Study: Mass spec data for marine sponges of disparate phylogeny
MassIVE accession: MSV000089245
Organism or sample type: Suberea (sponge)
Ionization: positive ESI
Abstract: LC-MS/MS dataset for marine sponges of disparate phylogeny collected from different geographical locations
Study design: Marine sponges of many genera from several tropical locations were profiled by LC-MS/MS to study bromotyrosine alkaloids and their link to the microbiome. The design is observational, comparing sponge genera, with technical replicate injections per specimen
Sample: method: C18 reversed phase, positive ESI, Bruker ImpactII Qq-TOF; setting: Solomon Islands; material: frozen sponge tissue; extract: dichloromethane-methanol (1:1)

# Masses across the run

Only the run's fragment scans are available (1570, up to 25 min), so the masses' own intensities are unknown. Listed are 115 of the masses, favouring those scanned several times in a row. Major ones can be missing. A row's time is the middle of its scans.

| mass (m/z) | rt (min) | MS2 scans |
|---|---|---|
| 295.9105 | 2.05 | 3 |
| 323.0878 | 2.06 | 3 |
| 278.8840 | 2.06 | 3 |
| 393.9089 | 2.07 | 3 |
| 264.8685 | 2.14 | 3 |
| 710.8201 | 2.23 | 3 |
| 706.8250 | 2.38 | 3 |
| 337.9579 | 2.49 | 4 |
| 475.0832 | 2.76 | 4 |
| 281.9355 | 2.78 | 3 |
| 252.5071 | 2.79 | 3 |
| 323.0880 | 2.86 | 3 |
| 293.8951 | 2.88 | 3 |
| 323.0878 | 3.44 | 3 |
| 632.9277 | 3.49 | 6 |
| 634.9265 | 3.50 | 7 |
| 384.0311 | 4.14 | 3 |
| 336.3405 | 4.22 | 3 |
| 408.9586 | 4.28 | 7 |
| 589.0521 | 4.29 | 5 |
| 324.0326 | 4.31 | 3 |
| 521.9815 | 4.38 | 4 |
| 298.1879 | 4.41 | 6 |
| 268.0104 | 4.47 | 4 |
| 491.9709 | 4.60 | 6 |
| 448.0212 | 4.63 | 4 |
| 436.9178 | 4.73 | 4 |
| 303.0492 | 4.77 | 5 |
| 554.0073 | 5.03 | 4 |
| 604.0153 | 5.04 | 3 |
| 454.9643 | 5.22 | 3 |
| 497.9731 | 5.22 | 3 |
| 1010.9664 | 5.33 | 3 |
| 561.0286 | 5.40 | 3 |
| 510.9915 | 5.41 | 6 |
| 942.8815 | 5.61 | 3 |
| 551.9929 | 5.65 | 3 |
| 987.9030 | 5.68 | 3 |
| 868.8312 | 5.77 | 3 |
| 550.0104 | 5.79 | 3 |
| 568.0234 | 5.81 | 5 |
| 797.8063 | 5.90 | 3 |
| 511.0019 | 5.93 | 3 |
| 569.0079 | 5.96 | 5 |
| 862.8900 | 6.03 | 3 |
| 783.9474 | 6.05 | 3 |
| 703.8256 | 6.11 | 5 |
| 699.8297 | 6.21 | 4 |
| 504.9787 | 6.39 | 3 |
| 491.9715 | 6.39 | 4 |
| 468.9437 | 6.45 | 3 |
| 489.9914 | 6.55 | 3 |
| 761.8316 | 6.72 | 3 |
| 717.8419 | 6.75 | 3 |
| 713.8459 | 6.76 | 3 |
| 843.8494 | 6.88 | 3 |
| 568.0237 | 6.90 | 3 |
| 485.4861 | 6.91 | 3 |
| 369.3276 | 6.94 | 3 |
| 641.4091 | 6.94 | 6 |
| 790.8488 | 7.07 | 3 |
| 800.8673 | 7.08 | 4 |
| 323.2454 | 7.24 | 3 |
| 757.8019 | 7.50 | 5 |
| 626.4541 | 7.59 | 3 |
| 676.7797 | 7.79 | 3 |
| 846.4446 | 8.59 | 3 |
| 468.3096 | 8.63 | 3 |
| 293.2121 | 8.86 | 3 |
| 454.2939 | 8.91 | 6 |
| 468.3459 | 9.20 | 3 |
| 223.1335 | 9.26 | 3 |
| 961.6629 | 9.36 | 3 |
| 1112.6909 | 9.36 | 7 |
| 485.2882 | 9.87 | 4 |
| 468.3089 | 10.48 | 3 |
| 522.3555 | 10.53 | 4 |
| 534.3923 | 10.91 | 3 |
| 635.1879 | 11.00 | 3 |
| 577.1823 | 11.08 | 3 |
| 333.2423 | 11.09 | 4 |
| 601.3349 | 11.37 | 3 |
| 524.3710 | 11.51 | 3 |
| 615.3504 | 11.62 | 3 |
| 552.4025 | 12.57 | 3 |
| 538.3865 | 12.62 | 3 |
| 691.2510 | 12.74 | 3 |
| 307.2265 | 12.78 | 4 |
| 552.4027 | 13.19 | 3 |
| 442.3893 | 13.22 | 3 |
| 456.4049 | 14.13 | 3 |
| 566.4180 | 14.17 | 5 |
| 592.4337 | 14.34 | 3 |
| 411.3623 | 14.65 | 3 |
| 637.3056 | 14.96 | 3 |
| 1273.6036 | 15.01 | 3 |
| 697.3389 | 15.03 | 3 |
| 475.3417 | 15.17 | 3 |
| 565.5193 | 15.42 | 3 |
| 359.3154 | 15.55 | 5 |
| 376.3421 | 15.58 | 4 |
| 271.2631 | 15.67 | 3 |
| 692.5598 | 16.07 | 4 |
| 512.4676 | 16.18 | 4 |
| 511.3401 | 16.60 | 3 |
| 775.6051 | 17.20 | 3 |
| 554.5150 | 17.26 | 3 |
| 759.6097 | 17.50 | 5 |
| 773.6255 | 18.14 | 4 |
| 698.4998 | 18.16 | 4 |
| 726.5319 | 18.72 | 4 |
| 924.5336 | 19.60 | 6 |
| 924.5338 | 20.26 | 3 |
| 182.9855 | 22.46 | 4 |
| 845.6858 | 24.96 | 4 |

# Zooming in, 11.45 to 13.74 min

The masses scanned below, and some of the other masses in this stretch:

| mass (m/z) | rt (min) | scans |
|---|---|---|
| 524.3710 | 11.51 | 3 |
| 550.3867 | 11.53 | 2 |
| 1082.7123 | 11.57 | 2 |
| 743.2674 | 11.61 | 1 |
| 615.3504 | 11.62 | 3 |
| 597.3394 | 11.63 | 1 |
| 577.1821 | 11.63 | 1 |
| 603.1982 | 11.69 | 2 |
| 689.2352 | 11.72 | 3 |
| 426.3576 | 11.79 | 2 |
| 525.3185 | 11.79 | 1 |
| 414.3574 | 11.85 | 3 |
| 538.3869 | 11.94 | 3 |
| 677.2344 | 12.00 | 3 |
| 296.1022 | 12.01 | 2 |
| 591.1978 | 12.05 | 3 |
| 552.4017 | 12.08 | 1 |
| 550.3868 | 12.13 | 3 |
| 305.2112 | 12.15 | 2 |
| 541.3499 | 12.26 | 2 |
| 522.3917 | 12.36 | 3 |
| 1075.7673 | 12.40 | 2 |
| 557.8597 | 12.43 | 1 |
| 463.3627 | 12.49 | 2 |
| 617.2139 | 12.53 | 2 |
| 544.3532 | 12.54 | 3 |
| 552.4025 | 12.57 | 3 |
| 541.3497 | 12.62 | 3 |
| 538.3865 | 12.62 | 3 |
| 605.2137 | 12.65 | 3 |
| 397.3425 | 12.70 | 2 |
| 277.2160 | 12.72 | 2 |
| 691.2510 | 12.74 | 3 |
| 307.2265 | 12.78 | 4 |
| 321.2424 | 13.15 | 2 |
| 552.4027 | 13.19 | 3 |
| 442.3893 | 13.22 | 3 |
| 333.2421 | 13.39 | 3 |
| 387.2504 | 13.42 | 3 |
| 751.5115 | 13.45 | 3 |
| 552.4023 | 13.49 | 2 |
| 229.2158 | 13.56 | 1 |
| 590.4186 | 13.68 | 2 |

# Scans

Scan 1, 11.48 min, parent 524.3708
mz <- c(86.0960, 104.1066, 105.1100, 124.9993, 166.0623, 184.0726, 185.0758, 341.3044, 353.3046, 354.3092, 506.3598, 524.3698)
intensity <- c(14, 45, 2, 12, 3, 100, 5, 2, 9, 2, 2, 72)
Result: Level 3: LPC 18:0 | C26H54NO7P | [M+H]+. The spectrum gives chain length, not branching or attachment site.
Assigned peaks: 86.0960 C5H12N+ | 104.1066 C5H14NO+ | 124.9993 C2H6O4P+ | 184.0726 C5H15NO4P+ | 353.3046 C22H41O3+ | 524.3698 precursor

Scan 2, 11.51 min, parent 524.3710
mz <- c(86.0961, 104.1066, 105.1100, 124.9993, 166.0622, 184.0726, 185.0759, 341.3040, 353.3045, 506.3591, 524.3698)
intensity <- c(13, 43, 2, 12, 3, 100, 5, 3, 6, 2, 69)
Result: [M+H]+ of LPC 18:0, C26H54NO7P (rule-based lipid annotation).
Assigned peaks: 86.0961 C5H12N+ | 104.1066 C5H14NO+ | 124.9993 C2H6O4P+ | 184.0726 C5H15NO4P+ | 353.3045 C22H41O3+ | 524.3698 precursor

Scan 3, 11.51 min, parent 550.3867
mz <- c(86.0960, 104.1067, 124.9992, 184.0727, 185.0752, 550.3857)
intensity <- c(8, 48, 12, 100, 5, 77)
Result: LPC 20:1, C28H56NO7P, [M+H]+; lysophosphatidylcholine by its class-specific fragments. Double-bond position and branching are not determined.
Assigned peaks: 86.0960 C5H12N+ | 104.1067 C5H14NO+ | 124.9992 C2H6O4P+ | 184.0727 C5H15NO4P+ | 550.3857 precursor

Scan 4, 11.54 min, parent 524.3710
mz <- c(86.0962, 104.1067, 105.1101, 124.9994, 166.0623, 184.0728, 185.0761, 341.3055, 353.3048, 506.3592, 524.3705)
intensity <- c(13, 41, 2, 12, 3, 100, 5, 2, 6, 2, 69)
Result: [M+H]+ of LPC 18:0, C26H54NO7P (rule-based lipid annotation). Branching and the place of the chain on the backbone are not determined.
Assigned peaks: 86.0962 C5H12N+ | 104.1067 C5H14NO+ | 124.9994 C2H6O4P+ | 184.0728 C5H15NO4P+ | 353.3048 C22H41O3+ | 524.3705 precursor

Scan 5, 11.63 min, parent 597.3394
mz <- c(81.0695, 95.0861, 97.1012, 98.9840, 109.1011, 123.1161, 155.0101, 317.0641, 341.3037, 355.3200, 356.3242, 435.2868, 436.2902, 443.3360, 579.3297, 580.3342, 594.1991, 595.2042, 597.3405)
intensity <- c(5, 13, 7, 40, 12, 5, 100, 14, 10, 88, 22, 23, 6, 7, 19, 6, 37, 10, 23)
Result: A weak lead: LPI 19:0, C28H55O12P, [M+H-H2O]+. Confidence 0.66.
Assigned peaks: 81.0695 C6H9+ | 95.0861 C7H11+ | 97.1012 C7H13+ | 98.9840 H4O4P+ | 109.1011 C8H13+ | 123.1161 C9H15+ | 155.0101 C3H8O5P+ | 341.3037 C21H41O3+ | 355.3200 C22H43O3+ | 435.2868 C22H44O6P+ | 443.3360 C25H47O6+ | 579.3297 C28H52O10P+ loss of H2O | 597.3405 precursor

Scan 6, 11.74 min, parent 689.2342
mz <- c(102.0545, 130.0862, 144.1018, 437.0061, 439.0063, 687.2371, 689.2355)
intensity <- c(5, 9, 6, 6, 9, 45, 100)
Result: By mass alone: 144.1018 C7H14NO2+, 130.0862 C6H12NO2+, 102.0545 C4H8NO2+.

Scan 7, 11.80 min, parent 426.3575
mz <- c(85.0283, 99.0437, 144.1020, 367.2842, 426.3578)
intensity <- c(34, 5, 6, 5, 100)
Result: Ion formula C25H48NO4+; adduct and structure open. Confidence 1.00. Class: Fatty Acyls.
Assigned peaks: 85.0283 C4H5O2+ | 99.0437 C5H7O2+ | 144.1020 C7H14NO2+ | 367.2842 C22H39O4+ loss of C3H9N | 426.3578 precursor

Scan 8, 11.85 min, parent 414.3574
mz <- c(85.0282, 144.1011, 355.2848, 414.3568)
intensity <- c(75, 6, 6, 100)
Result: Ion formula C24H48NO4+; adduct and structure open. Confidence 1.00.
Assigned peaks: 85.0282 C4H5O2+ | 144.1011 C7H14NO2+ | 355.2848 C21H39O4+ loss of C3H9N | 414.3568 precursor

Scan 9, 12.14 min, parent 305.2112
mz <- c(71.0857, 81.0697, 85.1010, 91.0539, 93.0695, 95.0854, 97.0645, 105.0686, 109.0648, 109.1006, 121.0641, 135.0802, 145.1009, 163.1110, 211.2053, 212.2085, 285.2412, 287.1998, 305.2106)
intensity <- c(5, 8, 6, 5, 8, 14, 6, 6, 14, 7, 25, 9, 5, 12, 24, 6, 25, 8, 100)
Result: Ion formula C19H29O3+; adduct and structure open. Confidence 1.00.
Chance of each structure for C19H28O3 [M+H]+: 39% 11beta,17beta-dihydroxyandrost-4-ene-3-one, CC12CCC(=O)C=C1CCC1C2C(O)CC2(C)C(O)CCC12 | 5% CC1=CC(=O)CC2C1(C)CCC1CC(CC(=O)O)CCC12C | 4% 6beta-hydroxytestosterone, CC12CCC(=O)C=C1C(O)CC1C2CCC2(C)C(O)CCC12 | 52% other
Assigned peaks: 71.0857 C5H11+ | 81.0697 C6H9+ | 85.1010 C6H13+ | 91.0539 C7H7+ | 93.0695 C7H9+ | 95.0854 C7H11+ | 97.0645 C6H9O+ | 109.0648 C7H9O+ | 109.1006 C8H13+ | 121.0641 C8H9O+ | 135.0802 C9H11O+ | 145.1009 C11H13+ | 163.1110 C11H15O+ | 287.1998 C19H27O2+ loss of H2O | 305.2106 precursor

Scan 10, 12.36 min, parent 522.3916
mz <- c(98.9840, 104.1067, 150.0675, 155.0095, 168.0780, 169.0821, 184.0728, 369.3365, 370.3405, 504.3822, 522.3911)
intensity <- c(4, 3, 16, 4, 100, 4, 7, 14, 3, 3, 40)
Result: Ion C27H57NO6P+, likely [M+H]+ of C27H56NO6P; structure open. Confidence 0.81.
Assigned peaks: 168.0780 C5H15NO3P+ | 184.0728 C5H15NO4P+ | 369.3365 C23H45O3+ | 522.3911 precursor

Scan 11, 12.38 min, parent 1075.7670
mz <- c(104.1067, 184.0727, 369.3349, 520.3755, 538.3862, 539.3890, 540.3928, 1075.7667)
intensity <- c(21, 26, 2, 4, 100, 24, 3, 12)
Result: Ion formula C54H113N2O14P2+; adduct and structure open. Another ion of the same compound would help confirm this. Much of the strong signal is not assigned to this ion.

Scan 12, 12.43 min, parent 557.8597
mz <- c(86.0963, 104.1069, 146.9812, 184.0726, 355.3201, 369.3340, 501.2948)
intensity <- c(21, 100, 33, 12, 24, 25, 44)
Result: By mass alone: 104.1069 C5H14NO+, 86.0963 C5H12N+.

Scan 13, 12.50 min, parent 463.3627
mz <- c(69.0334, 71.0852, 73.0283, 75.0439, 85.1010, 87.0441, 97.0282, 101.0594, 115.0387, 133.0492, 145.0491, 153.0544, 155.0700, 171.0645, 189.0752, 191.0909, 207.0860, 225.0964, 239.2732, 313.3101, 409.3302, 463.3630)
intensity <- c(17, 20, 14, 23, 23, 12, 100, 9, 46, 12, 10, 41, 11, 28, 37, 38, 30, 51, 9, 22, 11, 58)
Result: Ion C25H51O7+, likely [M+H]+ of C25H50O7; structure open. Confidence 0.99.
Chance of each structure for C25H50O7 [M+H]+: 26% sacrotride A, CCCCCCC(C)CCCCCCCCCOCC(O)COC1C(O)C(O)C(O)C1O | 13% CC(C)CCCCCCCCCCCCCCOCC(O)COC1C(O)C(O)C(O)C1O | 61% other
Assigned peaks: 69.0334 C4H5O+ | 71.0852 C5H11+ | 73.0283 C3H5O2+ | 75.0439 C3H7O2+ | 85.1010 C6H13+ | 87.0441 C4H7O2+ | 97.0282 C5H5O2+ | 101.0594 C5H9O2+ | 115.0387 C5H7O3+ | 133.0492 C5H9O4+ | 145.0491 C6H9O4+ | 153.0544 C8H9O3+ | 155.0700 C8H11O3+ | 171.0645 C8H11O4+ | 189.0752 C8H13O5+ | 191.0909 C8H15O5+ | 207.0860 C8H15O6+ | 225.0964 C8H17O7+ | 239.2732 C17H35+ | 313.3101 C20H41O2+ | 409.3302 C25H45O4+ loss of 3 H2O | 463.3630 precursor

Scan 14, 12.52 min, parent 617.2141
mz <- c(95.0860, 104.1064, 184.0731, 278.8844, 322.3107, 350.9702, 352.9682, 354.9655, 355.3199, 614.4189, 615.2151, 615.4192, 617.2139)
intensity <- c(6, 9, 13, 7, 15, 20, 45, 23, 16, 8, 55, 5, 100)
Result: By mass alone: 104.1064 C5H14NO+, 95.0860 C7H11+.

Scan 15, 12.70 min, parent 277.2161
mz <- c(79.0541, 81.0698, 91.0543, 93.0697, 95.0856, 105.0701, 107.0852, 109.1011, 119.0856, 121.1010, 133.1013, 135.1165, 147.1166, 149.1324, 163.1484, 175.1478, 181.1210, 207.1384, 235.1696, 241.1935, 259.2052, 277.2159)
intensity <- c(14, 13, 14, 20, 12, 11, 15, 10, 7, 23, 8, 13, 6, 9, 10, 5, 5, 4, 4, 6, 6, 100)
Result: Ion formula C18H29O2+; adduct and structure open. Confidence 1.00.
Assigned peaks: 79.0541 C6H7+ | 81.0698 C6H9+ | 91.0543 C7H7+ | 93.0697 C7H9+ | 95.0856 C7H11+ | 105.0701 C8H9+ | 107.0852 C8H11+ | 109.1011 C8H13+ | 119.0856 C9H11+ | 121.1010 C9H13+ | 133.1013 C10H13+ | 135.1165 C10H15+ | 147.1166 C11H15+ | 149.1324 C11H17+ | 163.1484 C12H19+ | 175.1478 C13H19+ | 207.1384 C13H19O2+ loss of C5H10 | 235.1696 C15H23O2+ loss of C3H6 | 259.2052 C18H27O+ loss of H2O | 277.2159 precursor

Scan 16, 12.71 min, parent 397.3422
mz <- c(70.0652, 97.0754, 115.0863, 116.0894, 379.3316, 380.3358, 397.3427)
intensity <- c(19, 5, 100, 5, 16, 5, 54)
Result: Ion C23H45N2O3+, likely [M+H]+ of C23H44N2O3; structure open. Confidence 0.93. Class: Carboxylic acids and derivatives.
Assigned peaks: 70.0652 C4H8N+ | 97.0754 C5H9N2+ | 115.0863 C5H11N2O+ | 379.3316 C23H43N2O2+ loss of H2O | 397.3427 precursor

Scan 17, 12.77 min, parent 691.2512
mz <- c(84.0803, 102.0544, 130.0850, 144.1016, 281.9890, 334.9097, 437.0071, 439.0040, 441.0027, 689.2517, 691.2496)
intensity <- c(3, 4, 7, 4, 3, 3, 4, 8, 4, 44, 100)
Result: By mass alone: 102.0544 C4H8NO2+, 84.0803 C5H10N+.

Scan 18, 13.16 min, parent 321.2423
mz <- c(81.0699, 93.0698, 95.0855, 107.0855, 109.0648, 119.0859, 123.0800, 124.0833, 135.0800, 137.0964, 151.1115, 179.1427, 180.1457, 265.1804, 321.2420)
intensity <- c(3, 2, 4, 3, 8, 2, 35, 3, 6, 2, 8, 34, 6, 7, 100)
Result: Ion formula C20H33O3+; adduct and structure open. Confidence 1.00.
Assigned peaks: 81.0699 C6H9+ | 93.0698 C7H9+ | 95.0855 C7H11+ | 107.0855 C8H11+ | 109.0648 C7H9O+ | 119.0859 C9H11+ | 123.0800 C8H11O+ | 135.0800 C9H11O+ | 137.0964 C9H13O+ | 151.1115 C10H15O+ | 179.1427 C12H19O+ | 265.1804 C16H25O3+ loss of C4H8 | 321.2420 precursor

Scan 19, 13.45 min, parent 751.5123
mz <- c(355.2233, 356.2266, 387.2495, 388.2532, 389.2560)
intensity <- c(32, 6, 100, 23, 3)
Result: Tentative composition C44H72NaO8+. Confidence 0.73.
Assigned peaks: 355.2233 C21H32NaO3+ | 387.2495 C22H36NaO4+

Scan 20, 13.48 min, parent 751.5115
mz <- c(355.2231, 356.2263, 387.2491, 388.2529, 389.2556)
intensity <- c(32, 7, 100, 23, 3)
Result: Tentative composition C44H72NaO8+. Confidence 0.73.
Assigned peaks: 355.2231 C21H32NaO3+ | 387.2491 C22H36NaO4+

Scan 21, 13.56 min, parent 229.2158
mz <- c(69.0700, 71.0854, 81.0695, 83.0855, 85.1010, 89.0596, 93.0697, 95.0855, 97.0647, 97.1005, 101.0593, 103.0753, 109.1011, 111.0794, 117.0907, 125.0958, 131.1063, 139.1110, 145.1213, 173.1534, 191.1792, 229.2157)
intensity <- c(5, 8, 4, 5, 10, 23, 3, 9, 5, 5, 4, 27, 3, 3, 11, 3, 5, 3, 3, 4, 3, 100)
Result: Ion C14H29O2+, likely [M+H]+ of C14H28O2; structure open. Confidence 1.00. Class: Fatty Acyls.
Chance of each structure for C14H28O2 [M+H]+: 8% Ethyl dodecanoate, CCCCCCCCCCCC(=O)OCC | 7% Myristic acid, CCCCCCCCCCCCCC(=O)O | 85% other
Assigned peaks: 69.0700 C5H9+ | 71.0854 C5H11+ | 81.0695 C6H9+ | 83.0855 C6H11+ | 85.1010 C6H13+ | 93.0697 C7H9+ | 95.0855 C7H11+ | 97.0647 C6H9O+ | 97.1005 C7H13+ | 101.0593 C5H9O2+ | 103.0753 C5H11O2+ | 109.1011 C8H13+ | 111.0794 C7H11O+ | 117.0907 C6H13O2+ | 125.0958 C8H13O+ | 131.1063 C7H15O2+ loss of C7H14 | 145.1213 C8H17O2+ loss of C6H12 | 173.1534 C10H21O2+ loss of C4H8 | 229.2157 precursor

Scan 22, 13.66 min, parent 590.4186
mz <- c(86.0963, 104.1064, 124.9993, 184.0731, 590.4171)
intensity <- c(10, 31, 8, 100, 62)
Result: A weak lead: LPC 23:2, C31H60NO7P, [M+H]+. Confidence 0.67.
Assigned peaks: 86.0963 C5H12N+ | 104.1064 C5H14NO+ | 124.9993 C2H6O4P+ | 184.0731 C5H15NO4P+ | 590.4171 precursor

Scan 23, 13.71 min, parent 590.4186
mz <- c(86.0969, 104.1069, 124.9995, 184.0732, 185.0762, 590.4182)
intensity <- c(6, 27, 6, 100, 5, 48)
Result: lysophosphatidylcholine; LPC 23:2; C31H60NO7P; [M+H]+. Double-bond position and branching are not determined.
Assigned peaks: 86.0969 C5H12N+ | 104.1069 C5H14NO+ | 124.9995 C2H6O4P+ | 184.0732 C5H15NO4P+ | 590.4182 precursor

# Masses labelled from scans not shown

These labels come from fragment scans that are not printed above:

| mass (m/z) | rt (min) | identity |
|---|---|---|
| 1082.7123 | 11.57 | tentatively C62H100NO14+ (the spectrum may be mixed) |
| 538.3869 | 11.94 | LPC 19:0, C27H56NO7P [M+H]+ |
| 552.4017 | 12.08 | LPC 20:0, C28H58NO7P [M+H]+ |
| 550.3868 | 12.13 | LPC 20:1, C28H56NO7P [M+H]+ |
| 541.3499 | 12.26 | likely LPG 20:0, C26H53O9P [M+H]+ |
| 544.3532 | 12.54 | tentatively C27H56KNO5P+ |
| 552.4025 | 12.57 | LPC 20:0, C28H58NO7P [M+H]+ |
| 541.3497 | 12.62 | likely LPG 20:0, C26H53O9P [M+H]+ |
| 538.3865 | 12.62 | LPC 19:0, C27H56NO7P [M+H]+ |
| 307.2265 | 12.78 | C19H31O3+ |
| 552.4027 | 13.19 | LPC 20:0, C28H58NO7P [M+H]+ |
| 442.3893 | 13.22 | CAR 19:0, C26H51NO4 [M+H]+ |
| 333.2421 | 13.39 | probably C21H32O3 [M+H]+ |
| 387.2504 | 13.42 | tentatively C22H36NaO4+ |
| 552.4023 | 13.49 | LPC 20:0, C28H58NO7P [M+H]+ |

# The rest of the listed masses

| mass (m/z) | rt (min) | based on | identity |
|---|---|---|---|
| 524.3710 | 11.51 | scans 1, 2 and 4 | LPC 18:0, C26H54NO7P [M+H]+ |
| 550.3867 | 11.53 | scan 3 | LPC 20:1, C28H56NO7P [M+H]+ |
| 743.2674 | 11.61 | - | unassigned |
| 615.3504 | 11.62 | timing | probably [M+H]+ of the molecule that gives 597.3394 (tentatively LPI 19:0) |
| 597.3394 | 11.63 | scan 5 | tentatively LPI 19:0, C28H55O12P [M+H-H2O]+ |
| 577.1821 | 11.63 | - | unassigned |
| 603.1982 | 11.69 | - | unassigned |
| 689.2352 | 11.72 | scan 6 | unassigned |
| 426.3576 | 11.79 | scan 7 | C25H48NO4+ |
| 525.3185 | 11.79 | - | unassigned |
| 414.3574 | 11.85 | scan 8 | C24H48NO4+ |
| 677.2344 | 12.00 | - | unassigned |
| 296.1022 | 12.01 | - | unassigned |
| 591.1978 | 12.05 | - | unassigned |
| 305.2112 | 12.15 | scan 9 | C19H29O3+ |
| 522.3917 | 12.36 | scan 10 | probably C27H56NO6P [M+H]+ |
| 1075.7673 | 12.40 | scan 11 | probably C54H113N2O14P2+ (the spectrum may be mixed) |
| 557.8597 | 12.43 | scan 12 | unassigned |
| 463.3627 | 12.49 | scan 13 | probably C25H50O7 [M+H]+ |
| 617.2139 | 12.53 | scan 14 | unassigned |
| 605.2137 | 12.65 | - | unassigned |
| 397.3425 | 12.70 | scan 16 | probably C23H44N2O3 [M+H]+ |
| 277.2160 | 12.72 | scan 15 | C18H29O2+ |
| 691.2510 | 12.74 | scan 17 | unassigned |
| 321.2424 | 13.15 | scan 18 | C20H33O3+ |
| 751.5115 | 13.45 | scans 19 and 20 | tentatively C44H72NaO8+ |
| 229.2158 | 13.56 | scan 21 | probably C14H28O2 [M+H]+ |
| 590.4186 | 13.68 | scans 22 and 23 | LPC 23:2, C31H60NO7P [M+H]+ |

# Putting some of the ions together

- At 11.63 min, 2 masses probably come from one molecule, tentatively LPI 19:0 (C28H55O12P): 597.3394 [M+H-H2O]+ and 615.3504 [M+H]+.